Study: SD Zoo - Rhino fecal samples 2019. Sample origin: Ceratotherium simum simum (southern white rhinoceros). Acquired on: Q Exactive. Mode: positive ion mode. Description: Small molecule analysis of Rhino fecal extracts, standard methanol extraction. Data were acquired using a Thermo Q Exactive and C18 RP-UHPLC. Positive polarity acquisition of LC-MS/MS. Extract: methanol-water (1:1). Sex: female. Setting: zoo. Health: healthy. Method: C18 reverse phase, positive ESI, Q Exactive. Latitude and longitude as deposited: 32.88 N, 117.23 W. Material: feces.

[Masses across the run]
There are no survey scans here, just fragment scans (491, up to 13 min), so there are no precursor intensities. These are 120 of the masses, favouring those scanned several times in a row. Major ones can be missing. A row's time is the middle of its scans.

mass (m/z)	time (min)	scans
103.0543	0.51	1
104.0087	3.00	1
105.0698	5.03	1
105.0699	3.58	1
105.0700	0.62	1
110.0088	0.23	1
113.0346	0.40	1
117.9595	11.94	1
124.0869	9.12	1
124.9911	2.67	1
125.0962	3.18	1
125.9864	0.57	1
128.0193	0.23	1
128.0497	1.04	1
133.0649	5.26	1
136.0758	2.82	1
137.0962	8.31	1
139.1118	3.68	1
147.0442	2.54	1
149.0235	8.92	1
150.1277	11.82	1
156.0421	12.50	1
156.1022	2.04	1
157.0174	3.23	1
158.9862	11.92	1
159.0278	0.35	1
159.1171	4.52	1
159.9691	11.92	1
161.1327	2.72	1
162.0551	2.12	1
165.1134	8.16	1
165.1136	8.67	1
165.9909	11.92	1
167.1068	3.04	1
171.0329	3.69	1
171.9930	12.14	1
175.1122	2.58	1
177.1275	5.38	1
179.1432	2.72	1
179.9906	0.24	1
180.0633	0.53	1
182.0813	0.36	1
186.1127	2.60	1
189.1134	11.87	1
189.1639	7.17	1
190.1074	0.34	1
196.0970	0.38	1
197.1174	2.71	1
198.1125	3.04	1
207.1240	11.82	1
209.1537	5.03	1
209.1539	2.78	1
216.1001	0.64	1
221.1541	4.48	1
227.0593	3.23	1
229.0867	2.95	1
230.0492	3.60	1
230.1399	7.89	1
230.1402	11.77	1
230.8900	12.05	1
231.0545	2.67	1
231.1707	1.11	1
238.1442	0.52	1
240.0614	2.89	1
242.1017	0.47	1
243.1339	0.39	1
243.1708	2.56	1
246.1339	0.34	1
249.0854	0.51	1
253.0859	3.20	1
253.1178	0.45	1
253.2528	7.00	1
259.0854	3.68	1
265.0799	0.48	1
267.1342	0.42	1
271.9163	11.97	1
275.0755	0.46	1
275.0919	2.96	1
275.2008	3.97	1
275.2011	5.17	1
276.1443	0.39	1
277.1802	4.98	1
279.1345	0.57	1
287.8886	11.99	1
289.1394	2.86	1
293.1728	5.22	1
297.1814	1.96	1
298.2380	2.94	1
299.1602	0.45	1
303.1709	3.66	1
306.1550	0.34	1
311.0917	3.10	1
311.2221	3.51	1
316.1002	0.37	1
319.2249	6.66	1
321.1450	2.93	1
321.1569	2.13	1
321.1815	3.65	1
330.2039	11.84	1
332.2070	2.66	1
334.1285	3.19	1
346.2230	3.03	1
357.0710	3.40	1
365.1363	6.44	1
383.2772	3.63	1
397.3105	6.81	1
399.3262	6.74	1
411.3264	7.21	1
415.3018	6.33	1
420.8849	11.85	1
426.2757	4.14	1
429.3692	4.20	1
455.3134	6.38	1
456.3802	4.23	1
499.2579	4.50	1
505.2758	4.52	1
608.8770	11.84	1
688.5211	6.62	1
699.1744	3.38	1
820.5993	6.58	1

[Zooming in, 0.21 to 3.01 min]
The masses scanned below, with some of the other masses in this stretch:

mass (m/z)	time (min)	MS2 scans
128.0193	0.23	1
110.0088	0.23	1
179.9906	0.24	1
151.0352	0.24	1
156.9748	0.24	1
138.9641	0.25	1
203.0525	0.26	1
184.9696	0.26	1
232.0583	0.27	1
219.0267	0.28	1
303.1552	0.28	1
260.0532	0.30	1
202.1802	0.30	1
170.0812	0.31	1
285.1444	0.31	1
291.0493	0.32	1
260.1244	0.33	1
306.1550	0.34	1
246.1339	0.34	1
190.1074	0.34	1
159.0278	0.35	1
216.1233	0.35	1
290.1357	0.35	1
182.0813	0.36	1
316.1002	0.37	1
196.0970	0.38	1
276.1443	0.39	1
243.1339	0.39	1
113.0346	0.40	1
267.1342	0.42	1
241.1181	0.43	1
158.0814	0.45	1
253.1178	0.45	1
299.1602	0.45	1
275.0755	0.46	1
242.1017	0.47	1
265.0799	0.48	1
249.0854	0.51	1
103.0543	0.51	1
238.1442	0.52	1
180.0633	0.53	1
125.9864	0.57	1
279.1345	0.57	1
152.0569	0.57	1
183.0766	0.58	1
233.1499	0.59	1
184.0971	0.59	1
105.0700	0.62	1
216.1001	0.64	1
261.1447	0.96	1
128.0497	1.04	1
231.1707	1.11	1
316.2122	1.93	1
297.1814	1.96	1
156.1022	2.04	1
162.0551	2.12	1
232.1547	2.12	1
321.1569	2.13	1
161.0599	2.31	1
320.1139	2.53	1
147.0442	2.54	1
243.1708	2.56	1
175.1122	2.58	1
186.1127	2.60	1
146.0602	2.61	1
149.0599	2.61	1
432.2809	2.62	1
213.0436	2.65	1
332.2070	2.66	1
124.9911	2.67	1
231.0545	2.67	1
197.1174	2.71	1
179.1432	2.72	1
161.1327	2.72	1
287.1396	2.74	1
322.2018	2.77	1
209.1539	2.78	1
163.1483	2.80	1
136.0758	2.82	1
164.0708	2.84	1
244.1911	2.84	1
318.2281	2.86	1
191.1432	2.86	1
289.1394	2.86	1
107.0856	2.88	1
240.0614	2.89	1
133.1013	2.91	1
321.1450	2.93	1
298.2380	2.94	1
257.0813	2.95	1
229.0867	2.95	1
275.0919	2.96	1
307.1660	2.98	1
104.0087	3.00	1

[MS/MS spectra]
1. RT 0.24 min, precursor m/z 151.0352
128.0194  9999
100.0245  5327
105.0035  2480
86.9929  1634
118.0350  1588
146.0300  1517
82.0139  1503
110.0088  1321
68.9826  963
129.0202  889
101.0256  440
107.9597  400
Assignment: Likely magnesium adduct ion: MgC5H7N2O2+.

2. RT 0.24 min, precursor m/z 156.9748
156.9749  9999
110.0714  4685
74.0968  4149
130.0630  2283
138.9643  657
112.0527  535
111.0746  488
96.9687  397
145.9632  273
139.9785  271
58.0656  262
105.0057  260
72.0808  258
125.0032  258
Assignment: Mass differences fit H2O to 138.9643. No confident formula. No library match.

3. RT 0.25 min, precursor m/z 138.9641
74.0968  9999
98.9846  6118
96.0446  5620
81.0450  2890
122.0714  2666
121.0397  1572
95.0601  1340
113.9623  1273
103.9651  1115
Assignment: No confident formula. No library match.

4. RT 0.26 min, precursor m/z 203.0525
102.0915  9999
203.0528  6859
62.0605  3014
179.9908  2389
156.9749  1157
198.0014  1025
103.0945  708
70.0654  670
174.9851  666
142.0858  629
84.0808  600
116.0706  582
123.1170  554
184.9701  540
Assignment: Ion formula probably C6H12NaO6+.

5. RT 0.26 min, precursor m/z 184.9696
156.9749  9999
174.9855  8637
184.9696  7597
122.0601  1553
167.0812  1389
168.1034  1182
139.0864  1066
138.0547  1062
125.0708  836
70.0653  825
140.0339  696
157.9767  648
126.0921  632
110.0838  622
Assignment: Reads as inorganic or metal-containing ion. A better scan would help confirm this.

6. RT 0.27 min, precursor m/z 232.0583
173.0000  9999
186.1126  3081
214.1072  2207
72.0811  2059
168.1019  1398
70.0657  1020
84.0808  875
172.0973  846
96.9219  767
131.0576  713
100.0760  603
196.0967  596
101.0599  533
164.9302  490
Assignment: Ion formula probably C7H15KNO5+. Another ion of the same compound would help confirm this. Some main peaks are unassigned, so the spectrum may be mixed.

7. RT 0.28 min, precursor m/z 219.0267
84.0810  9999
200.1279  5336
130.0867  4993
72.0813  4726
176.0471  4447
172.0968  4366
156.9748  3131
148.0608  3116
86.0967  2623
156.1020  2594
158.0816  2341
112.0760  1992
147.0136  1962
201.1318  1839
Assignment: No confident formula. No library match.

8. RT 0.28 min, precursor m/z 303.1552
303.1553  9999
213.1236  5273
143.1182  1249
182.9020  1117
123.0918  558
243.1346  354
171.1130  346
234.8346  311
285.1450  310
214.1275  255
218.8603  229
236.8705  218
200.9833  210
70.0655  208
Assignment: Mass differences fit C6H12O6 to 123.0918. The ion is C13H23N2O6+. A better scan would help confirm this.

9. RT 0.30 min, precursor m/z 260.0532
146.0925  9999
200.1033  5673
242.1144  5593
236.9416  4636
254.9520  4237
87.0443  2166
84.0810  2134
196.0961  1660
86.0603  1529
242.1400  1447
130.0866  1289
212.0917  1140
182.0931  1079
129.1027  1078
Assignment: Ion formula probably C6H15NO8P+. The call may need more than this one scan.

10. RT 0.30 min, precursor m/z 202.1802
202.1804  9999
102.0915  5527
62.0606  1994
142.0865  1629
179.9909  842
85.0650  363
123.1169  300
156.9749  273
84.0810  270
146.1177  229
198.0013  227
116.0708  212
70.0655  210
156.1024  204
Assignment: [M+H]+ of C11H23NO2; probably 4-Hydroxy-1-(2-hydroxyethyl)-2,2,6,6-tetramethylpiperidine, CC1(C)CC(O)CC(C)(C)N1CCO or a near isomer.
Structure candidates for C11H23NO2 [M+H]+, most likely first: 44% 4-Hydroxy-1-(2-hydroxyethyl)-2,2,6,6-tetramethylpiperidine, CC1(C)CC(O)CC(C)(C)N1CCO | 7% 1-(2-hydroxyethyl)-2,2,5,5-tetramethylpiperidin-4-ol, CC1(C)CN(CCO)C(C)(C)CC1O | 3% 2,2-diethyl-1-hydroxy-6,6-dimethylpiperidin-4-ol, CCC1(CC)CC(O)CC(C)(C)N1O | 3% 1-hydroxy-2,2,6-trimethyl-6-propylpiperidin-4-ol, CCCC1(C)CC(O)CC(C)(C)N1O | 43% other

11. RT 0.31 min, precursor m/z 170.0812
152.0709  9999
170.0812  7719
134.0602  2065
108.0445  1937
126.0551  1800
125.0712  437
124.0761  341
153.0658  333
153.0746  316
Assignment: Mass differences fit H2O to 152.0709, 2 H2O to 134.0602. Likely pyridoxine, Cc1ncc(CO)c(CO)c1O (C8H11NO3, [M+H]+). Class: Pyridines and derivatives.
Structure candidates for C8H11NO3 [M+H]+, most likely first: 79% pyridoxine, Cc1ncc(CO)c(CO)c1O | 21% other

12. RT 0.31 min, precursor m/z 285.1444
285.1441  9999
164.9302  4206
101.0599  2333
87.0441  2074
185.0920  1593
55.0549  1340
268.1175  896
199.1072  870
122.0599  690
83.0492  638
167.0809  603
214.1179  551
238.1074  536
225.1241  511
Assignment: Mass differences fit NH3 to 268.1175, C2H4O2 to 225.1241. Ion formula probably C13H21N2O5+. A better scan would help confirm this.

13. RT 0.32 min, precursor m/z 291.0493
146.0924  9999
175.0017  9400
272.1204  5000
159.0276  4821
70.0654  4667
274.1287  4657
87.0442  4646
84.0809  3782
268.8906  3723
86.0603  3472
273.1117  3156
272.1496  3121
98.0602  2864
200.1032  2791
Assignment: Assigned product ions: 175.0017 C5H4KN4O+, 98.0602 C5H8NO+, 87.0442 C4H7O2+, 86.0603 C4H8NO+, 84.0809 C5H10N+, 70.0654 C4H8N+. Ion formula probably C10H12KN4O4+.

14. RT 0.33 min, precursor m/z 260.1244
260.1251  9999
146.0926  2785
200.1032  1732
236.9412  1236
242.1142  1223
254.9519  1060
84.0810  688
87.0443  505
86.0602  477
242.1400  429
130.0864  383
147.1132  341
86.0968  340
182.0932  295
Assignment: Mass differences fit H2O to 242.1142, C2H4O2 to 200.1032. C10H18N3O5+; most likely C10H17N3O5 as [M+H]+. No structure assigned. A better scan would help confirm this.

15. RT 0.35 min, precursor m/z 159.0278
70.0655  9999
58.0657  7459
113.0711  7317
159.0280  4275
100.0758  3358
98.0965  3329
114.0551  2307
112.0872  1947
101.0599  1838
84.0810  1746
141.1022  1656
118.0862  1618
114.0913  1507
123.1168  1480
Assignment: The ion is C5H4N4NaO+. Another ion of the same compound would help confirm this.

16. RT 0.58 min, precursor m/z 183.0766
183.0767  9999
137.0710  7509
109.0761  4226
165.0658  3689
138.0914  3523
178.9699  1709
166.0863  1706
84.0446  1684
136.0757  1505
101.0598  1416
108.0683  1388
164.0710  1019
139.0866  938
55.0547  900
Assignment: Fragment formulas: 137.0710 C7H9N2O+, 109.0761 C6H9N2+. C8H11N2O3+; most likely C8H10N2O3 as [M+H]+. No structure assigned.

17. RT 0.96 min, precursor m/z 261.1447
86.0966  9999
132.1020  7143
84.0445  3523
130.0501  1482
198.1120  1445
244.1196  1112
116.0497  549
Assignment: Assigned ions: 132.1020 C6H14NO2+, 86.0966 C5H12N+, 84.0445 C4H6NO+. gamma-Glutamylleucine, C11H20N2O5, [M+H]+, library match (level 2). SMILES CC(C)CC(N=C(O)CCC(N)C(=O)O)C(=O)O A positional isomer or stereoisomer could give the same spectrum.

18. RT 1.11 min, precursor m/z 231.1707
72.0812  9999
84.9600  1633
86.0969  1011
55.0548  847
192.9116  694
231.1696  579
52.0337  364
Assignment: C11H23N2O3+; most likely C11H22N2O3 as [M+H]+. No structure assigned. Class: Carboxylic acids and derivatives.
Structure candidates for C11H22N2O3 [M+H]+, most likely first: 8% Valylleucine, CC(C)CC(NC(=O)C(N)C(C)C)C(=O)O | 5% ValylIsoleucine, CCC(C)C(NC(=O)C(N)C(C)C)C(=O)O | 87% other

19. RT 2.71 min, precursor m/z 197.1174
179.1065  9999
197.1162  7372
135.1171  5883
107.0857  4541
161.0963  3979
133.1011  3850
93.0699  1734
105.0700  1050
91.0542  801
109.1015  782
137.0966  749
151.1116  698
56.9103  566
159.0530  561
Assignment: The precursor loses H2O (water) to 179.1065, H4O2 (two waters) to 161.0963. Level 2: Loliolide | C11H16O3 | [M+H]+ | CC1(C)CC(O)CC2(C)OC(=O)C=C12

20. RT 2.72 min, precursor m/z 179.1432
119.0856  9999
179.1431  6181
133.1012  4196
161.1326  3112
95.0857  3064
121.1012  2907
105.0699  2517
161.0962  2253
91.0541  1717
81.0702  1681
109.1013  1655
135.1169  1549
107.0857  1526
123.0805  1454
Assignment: The ion is C12H19O+.

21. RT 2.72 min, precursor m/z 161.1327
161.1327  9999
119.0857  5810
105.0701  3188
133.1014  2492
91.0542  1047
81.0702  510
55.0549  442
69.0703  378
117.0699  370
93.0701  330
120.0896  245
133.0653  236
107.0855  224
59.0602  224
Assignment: The ion is C12H17+.

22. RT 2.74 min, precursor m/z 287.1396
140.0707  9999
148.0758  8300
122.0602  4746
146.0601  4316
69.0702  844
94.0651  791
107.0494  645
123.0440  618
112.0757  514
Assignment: C16H19N2O3+; most likely C16H18N2O3 as [M+H]+. No structure assigned.

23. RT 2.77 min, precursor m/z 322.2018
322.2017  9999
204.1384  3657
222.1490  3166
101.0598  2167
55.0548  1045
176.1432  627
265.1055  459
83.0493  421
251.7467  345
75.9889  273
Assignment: Peaks explained: 222.1490 C13H20NO2+, 204.1384 C13H18NO+, 176.1432 C12H18N+, 101.0598 C5H9O2+, 83.0493 C5H7O+, 55.0548 C4H7+. The ion is C18H28NO4+.

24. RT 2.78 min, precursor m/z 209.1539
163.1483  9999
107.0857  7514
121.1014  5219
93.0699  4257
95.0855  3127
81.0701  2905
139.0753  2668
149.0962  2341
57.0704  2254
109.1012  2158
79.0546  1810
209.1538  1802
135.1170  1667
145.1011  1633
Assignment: Fragments: 163.1483 C12H19+, 121.1014 C9H13+, 107.0857 C8H11+, 95.0855 C7H11+, 93.0699 C7H9+, 81.0701 C6H9+. The ion is C13H21O2+.

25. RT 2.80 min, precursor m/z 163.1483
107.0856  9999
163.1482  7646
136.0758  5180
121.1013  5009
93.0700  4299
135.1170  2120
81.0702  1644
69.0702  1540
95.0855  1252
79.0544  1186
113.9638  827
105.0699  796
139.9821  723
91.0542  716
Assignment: Assigned ions: 121.1013 C9H13+, 107.0856 C8H11+, 93.0700 C7H9+. The ion is C12H19+.

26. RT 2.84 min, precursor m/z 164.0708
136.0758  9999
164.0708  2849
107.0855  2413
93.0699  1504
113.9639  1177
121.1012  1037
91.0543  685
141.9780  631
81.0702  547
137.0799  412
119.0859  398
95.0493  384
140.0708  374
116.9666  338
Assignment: Assigned ions: 136.0758 C8H10NO+, 93.0699 C7H9+, 91.0543 C7H7+, 81.0702 C6H9+. The ion is C9H10NO2+.
Structure candidates for C9H11NO3 [M+H-H2O]+, most likely first: 15% Tyrosine, NC(Cc1ccc(O)cc1)C(=O)O | 5% 2-(2-imino-6-oxocyclohexylidene)propanoic acid, CC(C(=O)O)=C1C(=N)CCCC1=O | 4% CC(=O)c1c(CO)cnc(C)c1O | 3% 3-Hydroxyphenylalanine, NC(Cc1cccc(O)c1)C(=O)O | 73% other

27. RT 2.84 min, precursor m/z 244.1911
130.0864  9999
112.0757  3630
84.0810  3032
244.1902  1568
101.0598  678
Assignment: C13H26NO3+; most likely C13H25NO3 as [M+H]+. No structure assigned.

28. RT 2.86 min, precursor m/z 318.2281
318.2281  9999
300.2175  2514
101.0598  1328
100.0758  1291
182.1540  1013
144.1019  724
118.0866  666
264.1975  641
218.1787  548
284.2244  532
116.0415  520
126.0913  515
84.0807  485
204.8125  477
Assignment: C16H32NO5+; most likely C16H31NO5 as [M+H]+. No structure assigned.

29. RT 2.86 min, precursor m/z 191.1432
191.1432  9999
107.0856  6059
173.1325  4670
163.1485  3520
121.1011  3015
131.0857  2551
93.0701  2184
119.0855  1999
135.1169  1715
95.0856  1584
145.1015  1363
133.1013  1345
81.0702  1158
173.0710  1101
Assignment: The ion is C13H19O+.

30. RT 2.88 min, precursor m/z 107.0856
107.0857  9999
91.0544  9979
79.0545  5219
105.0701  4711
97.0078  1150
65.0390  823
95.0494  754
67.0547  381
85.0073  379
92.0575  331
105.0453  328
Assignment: Fragments: 91.0544 C7H7+, 79.0545 C6H7+, 65.0390 C5H5+. The ion is C8H11+.

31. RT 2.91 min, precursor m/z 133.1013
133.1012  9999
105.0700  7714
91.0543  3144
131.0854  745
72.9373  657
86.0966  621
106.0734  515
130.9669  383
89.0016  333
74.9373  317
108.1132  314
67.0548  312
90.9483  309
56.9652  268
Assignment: The ion is C10H13+.

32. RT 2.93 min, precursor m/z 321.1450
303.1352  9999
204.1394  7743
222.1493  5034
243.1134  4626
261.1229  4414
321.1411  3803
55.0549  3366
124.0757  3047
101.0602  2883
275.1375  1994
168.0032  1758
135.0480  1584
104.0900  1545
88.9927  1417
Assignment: The ion is C16H21N2O5+.

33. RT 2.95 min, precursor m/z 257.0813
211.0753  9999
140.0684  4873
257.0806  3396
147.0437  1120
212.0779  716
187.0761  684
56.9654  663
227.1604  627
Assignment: Assigned ions: 211.0753 C14H11O2+, 147.0437 C9H7O2+. The ion is C15H13O4+.

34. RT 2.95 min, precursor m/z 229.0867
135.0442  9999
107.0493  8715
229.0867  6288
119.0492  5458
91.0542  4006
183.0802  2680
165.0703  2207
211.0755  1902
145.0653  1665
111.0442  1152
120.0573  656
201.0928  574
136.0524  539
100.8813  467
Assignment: The ion is C14H13O3+.

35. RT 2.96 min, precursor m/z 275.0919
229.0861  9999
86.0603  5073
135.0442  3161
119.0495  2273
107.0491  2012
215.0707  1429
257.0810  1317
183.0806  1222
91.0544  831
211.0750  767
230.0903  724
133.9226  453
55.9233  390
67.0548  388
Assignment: C15H15O5+; most likely C15H14O5 as [M+H]+. No structure assigned.

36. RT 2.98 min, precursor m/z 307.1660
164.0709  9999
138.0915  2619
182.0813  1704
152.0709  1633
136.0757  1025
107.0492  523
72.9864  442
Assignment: The ion is C16H23N2O4+.

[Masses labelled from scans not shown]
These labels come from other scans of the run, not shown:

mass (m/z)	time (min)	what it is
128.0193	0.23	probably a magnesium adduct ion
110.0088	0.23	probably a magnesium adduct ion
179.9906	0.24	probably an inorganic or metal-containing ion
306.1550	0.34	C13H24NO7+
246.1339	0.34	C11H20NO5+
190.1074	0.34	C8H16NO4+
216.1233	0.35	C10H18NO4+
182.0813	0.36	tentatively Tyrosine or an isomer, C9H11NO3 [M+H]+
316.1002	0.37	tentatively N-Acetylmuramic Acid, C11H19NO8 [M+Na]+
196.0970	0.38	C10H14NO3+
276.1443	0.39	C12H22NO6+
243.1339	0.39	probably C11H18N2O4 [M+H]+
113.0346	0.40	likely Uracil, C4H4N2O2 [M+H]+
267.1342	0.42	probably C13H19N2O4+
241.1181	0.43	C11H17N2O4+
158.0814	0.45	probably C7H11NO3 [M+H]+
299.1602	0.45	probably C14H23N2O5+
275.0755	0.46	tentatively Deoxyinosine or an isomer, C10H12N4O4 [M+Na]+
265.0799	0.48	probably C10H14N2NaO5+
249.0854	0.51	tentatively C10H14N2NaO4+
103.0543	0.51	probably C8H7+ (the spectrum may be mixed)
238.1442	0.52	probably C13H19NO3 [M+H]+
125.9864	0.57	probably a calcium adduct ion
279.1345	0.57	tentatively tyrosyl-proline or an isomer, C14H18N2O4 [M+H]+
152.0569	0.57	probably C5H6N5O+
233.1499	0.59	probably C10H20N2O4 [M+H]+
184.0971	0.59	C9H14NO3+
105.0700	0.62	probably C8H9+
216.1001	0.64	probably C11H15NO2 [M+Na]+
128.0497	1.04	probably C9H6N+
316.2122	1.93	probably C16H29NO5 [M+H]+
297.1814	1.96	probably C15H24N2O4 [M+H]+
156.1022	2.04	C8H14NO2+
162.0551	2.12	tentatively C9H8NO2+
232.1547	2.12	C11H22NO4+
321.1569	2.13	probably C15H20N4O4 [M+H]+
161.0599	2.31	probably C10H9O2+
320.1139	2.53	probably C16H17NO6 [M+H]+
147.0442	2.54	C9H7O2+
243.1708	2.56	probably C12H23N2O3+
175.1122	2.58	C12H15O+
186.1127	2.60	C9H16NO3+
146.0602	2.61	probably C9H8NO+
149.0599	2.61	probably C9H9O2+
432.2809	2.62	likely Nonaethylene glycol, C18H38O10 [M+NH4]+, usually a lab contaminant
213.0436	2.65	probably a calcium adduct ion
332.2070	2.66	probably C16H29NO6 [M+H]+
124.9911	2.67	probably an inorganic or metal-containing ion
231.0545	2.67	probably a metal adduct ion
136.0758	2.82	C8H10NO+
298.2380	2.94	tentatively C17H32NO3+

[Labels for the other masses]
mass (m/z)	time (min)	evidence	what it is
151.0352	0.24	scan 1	probably a magnesium adduct ion
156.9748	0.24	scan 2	not assigned
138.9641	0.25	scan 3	not assigned
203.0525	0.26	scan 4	tentatively C6H12NaO6+
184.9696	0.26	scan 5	probably an inorganic or metal-containing ion
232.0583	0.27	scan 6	tentatively C7H15KNO5+ (the spectrum may be mixed)
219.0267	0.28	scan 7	not assigned
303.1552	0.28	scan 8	probably C13H23N2O6+
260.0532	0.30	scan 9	tentatively C6H15NO8P+
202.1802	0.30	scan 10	likely 4-Hydroxy-1-(2-hydroxyethyl)-2,2,6,6-tetramethylpiperidine or an isomer, C11H23NO2 [M+H]+, usually a lab contaminant
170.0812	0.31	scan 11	likely pyridoxine, C8H11NO3 [M+H]+
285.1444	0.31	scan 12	tentatively C13H21N2O5+
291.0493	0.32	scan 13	tentatively C10H12KN4O4+
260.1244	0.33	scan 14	probably C10H17N3O5 [M+H]+
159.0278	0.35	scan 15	probably C5H4N4NaO+
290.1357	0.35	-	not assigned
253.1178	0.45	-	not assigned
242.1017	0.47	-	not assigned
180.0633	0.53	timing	probably [M+Na]+ of the molecule that gives 158.0814 (C7H11NO3)
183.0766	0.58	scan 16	probably C8H10N2O3 [M+H]+
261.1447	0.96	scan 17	putatively gamma-Glutamylleucine or an isomer, C11H20N2O5 [M+H]+
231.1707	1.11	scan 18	probably C11H22N2O3 [M+H]+
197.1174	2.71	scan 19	putatively Loliolide, C11H16O3 [M+H]+
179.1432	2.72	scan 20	C12H19O+
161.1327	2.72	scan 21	C12H17+
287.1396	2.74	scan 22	probably C16H18N2O3 [M+H]+
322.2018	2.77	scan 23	C18H28NO4+
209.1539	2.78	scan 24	C13H21O2+
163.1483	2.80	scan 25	C12H19+
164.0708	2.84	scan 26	C9H10NO2+
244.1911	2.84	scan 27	probably C13H25NO3 [M+H]+
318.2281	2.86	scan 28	probably C16H31NO5 [M+H]+
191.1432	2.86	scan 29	C13H19O+
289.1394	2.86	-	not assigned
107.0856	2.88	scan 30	C8H11+
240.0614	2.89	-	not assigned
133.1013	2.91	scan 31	C10H13+
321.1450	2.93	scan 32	C16H21N2O5+
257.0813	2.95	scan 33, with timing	probably [M+H-H2O]+ of the molecule that gives 275.0919 (C15H14O5)
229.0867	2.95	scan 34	C14H13O3+
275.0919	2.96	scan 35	probably C15H14O5 [M+H]+
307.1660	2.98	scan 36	C16H23N2O4+
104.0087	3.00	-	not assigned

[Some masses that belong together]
- At 0.45 min, 2 masses probably come from one molecule, C7H11NO3: 158.0814 [M+H]+ and 180.0633 [M+Na]+.
- At 2.96 min, 2 masses probably come from one molecule, C15H14O5: 275.0919 [M+H]+ and 257.0813 [M+H-H2O]+.